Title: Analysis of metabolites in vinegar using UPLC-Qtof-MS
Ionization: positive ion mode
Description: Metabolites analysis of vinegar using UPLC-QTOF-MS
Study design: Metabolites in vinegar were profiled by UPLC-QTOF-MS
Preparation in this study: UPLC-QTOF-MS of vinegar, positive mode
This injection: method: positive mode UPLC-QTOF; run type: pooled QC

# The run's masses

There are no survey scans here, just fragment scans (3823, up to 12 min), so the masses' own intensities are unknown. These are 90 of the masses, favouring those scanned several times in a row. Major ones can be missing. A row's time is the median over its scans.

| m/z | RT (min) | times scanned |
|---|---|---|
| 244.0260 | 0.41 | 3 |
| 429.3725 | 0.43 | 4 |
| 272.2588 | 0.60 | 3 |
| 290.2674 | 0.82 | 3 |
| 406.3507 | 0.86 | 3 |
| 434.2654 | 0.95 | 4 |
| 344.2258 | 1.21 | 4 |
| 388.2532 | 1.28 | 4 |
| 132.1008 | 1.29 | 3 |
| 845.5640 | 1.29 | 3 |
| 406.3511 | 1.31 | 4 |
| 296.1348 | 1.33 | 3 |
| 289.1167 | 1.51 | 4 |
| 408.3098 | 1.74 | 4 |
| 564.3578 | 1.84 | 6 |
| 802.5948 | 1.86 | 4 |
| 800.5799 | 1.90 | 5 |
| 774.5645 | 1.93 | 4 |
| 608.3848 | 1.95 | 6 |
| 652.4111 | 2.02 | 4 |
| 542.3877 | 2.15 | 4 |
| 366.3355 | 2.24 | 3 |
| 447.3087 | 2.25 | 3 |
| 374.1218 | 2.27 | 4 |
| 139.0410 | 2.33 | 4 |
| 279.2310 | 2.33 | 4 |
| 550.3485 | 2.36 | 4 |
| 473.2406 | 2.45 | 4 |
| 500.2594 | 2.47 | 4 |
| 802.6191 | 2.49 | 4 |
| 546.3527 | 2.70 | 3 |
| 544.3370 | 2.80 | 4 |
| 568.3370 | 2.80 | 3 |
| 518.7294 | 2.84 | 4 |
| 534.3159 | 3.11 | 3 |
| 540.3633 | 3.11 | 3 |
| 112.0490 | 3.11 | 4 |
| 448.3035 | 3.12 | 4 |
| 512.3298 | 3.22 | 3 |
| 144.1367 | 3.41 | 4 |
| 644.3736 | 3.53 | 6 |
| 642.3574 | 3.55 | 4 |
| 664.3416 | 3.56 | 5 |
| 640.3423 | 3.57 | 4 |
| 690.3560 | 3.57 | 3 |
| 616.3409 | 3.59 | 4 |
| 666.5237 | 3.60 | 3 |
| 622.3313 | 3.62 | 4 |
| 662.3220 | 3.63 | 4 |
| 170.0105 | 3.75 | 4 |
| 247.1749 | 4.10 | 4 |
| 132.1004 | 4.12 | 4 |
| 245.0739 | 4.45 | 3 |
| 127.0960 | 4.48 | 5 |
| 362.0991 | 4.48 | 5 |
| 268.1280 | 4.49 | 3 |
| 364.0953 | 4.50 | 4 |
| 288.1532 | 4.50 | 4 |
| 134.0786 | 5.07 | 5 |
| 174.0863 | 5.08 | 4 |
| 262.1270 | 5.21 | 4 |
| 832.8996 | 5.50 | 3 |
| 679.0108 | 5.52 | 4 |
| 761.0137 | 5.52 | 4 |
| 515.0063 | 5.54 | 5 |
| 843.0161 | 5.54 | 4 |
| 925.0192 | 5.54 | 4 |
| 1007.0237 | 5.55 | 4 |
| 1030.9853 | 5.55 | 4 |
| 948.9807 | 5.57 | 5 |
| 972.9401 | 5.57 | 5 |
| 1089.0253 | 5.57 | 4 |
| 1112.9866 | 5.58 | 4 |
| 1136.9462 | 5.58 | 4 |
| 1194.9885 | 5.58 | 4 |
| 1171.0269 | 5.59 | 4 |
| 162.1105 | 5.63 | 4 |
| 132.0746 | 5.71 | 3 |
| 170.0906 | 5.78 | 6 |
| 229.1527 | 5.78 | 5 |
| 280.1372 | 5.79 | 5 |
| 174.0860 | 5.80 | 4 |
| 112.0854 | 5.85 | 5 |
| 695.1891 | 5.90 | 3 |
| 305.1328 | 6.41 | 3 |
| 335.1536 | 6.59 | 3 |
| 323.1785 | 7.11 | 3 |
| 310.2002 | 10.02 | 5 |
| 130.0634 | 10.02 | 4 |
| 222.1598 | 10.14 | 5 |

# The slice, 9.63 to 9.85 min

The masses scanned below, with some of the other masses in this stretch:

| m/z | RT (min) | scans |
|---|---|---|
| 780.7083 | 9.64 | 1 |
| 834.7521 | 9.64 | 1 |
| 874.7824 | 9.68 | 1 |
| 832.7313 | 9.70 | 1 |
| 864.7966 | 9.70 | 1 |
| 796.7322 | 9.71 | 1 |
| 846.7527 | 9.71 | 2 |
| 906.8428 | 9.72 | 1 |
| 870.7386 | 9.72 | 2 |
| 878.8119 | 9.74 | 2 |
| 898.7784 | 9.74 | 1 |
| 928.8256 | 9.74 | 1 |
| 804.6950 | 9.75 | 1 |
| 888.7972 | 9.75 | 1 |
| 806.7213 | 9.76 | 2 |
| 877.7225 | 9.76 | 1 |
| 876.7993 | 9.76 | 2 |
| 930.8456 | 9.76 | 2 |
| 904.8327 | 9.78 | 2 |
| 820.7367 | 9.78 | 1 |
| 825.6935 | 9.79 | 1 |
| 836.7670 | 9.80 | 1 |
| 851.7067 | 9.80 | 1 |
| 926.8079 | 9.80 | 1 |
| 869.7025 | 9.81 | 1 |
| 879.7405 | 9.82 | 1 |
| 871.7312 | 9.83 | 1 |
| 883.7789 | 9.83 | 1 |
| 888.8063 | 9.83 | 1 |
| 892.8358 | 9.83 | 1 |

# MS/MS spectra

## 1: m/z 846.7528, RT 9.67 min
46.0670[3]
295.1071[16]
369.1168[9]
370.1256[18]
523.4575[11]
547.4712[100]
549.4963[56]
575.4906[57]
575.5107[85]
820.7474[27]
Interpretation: Ion formula C53H100NO6+; adduct and structure open. (p = 0.95). Class: Glycerolipids.
Assigned peaks: m/z 547.4712 C35H63O4+

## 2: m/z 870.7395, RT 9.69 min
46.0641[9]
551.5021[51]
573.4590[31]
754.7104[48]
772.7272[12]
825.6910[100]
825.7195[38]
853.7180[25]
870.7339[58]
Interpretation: Mass differences fit NH3 to 853.7180, CH3NO to 825.7195. Fragments with one fitting formula: 46.0641 C2H8N+. No confident formula. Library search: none.

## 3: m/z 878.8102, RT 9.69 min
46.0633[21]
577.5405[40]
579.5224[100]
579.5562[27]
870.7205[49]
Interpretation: Ion formula probably C55H108NO6+. (p = 0.80)

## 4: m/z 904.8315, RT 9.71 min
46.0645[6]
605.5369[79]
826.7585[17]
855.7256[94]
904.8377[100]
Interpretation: Ion formula probably C57H110NO6+. (p = 0.81).
Assigned peaks: m/z 826.7585 C54H100NO4+; m/z 904.8377 C57H110NO6+ precursor

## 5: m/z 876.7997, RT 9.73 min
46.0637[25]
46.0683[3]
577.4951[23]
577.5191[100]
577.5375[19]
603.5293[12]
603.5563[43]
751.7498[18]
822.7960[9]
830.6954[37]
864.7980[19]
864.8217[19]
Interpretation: Ion formula probably C55H106NO6+. (p = 0.75).
Assigned peaks: m/z 577.5191 C37H69O4+; m/z 603.5293 C39H71O4+; m/z 603.5563 C36H75O6+; m/z 751.7498 C49H99O4+

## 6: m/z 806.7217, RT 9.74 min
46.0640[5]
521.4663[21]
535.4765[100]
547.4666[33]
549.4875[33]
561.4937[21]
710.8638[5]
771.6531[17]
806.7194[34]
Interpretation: Ion formula probably C50H96NO6+. This scan alone may not settle the call.

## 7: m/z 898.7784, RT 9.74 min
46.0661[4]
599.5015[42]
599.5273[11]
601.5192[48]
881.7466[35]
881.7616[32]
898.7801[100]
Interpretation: Lipid: TG 54:5 (C57H100O6, [M+NH4]+).
Assigned peaks: m/z 46.0661 C2H8N+; m/z 599.5015 C39H67O4+; m/z 599.5273 C36H71O6+; m/z 601.5192 C39H69O4+; m/z 881.7466 C57H101O6+ (NH3 lost); m/z 881.7616 C57H101O6+ (NH3 lost); m/z 898.7801 C57H104NO6+ precursor

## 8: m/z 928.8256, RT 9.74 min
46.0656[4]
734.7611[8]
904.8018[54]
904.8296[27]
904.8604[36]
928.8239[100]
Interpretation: Ion formula probably C59H110NO6+.

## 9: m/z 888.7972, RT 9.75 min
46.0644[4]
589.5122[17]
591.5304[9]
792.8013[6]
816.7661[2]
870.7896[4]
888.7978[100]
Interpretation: Ion formula probably C56H106NO6+. (p = 0.84). Class: Glycerolipids.
Assigned peaks: m/z 589.5122 C38H69O4+; m/z 591.5304 C38H71O4+; m/z 816.7661 C53H102NO4+ (C3H4O2 lost); m/z 870.7896 C56H104NO5+ (H2O lost); m/z 888.7978 C56H106NO6+ precursor

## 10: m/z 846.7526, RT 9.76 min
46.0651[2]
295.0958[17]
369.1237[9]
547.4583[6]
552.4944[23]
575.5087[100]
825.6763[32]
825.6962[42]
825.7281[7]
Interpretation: Ion formula probably C53H100NO6+. (p = 0.80).
Assigned peaks: m/z 552.4944 C34H66NO4+

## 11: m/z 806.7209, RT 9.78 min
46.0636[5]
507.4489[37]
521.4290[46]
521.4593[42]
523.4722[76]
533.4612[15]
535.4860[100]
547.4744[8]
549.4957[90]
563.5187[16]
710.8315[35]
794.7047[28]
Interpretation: [M+NH4]+ of TG 47:2, C50H92O6 (rule-based lipid annotation).
Assigned peaks: m/z 46.0636 C2H8N+; m/z 521.4593 C33H61O4+; m/z 523.4722 C33H63O4+; m/z 547.4744 C35H63O4+

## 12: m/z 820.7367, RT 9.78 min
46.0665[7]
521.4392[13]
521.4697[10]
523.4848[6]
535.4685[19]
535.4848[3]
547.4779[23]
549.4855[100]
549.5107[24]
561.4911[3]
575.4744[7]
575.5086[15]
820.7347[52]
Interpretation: Ion formula C51H98NO6+; adduct and structure open. (p = 1.00). Class: Glycerolipids.
Assigned peaks: m/z 535.4685 C34H63O4+; m/z 549.4855 C35H65O4+; m/z 820.7347 C51H98NO6+ precursor

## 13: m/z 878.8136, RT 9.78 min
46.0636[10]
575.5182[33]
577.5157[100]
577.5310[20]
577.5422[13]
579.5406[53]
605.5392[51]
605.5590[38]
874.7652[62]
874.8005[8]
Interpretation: Ion formula C55H108NO6+; adduct and structure open. (p = 0.98). Class: Glycerolipids.
Assigned peaks: m/z 575.5182 C34H71O6+; m/z 577.5157 C37H69O4+

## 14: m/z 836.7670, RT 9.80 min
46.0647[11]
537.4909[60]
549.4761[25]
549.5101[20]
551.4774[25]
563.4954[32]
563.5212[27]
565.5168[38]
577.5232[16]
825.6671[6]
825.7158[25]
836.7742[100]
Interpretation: Ion formula C52H102NO6+; adduct and structure open. (p = 0.95).
Assigned peaks: m/z 563.4954 C36H67O4+; m/z 565.5168 C36H69O4+; m/z 836.7742 C52H102NO6+ precursor

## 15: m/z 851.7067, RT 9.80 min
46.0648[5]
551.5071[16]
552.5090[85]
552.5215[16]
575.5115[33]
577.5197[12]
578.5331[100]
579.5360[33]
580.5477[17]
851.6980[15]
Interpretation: Ion formula probably C53H96NaO6+.
Assigned peaks: m/z 551.5071 C37H68NaO+; m/z 575.5115 C39H68NaO+; m/z 851.6980 C53H96NaO6+ precursor

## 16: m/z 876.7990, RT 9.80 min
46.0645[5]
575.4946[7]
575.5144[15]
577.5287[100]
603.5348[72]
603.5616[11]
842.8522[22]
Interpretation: Ion formula C55H106NO6+; adduct and structure open.

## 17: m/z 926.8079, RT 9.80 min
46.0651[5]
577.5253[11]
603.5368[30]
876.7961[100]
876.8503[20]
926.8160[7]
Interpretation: Ion formula probably C59H108NO6+. (p = 0.81). Class: Glycerolipids.
Assigned peaks: m/z 577.5253 C41H69O+; m/z 603.5368 C39H71O4+; m/z 876.7961 C55H106NO6+ (C4H2 lost); m/z 926.8160 C59H108NO6+ precursor

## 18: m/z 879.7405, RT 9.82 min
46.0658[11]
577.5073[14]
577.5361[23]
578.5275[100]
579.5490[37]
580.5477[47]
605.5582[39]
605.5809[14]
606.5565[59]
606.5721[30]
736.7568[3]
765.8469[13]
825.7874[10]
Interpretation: Ion formula probably C57H99O6+.
Assigned peaks: m/z 577.5361 C41H69O+; m/z 579.5490 C41H71O+; m/z 605.5582 C43H73O+; m/z 605.5809 C40H77O3+

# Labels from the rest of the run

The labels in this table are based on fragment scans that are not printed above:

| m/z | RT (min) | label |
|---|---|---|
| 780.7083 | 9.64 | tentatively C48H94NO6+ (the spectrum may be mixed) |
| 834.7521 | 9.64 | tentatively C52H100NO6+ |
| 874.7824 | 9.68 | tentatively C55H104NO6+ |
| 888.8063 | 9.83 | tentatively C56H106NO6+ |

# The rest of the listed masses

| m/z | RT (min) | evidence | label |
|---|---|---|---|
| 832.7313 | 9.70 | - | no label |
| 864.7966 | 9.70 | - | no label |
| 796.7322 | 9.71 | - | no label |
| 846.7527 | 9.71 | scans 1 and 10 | C53H100NO6+ |
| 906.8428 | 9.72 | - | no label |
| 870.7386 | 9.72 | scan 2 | no label |
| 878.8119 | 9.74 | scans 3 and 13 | tentatively C55H108NO6+ |
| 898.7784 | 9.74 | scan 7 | TG 54:5, C57H100O6 [M+NH4]+ |
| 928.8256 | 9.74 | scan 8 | tentatively C59H110NO6+ |
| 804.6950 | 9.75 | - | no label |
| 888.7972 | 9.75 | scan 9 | tentatively C56H106NO6+ |
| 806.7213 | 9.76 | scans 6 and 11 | TG 47:2, C50H92O6 [M+NH4]+ |
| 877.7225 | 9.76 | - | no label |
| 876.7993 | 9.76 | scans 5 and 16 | tentatively C55H106NO6+ |
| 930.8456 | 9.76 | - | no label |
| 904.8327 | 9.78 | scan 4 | tentatively C57H110NO6+ |
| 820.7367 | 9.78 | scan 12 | C51H98NO6+ |
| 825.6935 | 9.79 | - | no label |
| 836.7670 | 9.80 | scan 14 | C52H102NO6+ |
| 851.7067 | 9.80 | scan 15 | tentatively C53H96NaO6+ |
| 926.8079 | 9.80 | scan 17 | tentatively C59H108NO6+ |
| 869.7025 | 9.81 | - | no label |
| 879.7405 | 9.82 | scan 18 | tentatively C57H99O6+ |
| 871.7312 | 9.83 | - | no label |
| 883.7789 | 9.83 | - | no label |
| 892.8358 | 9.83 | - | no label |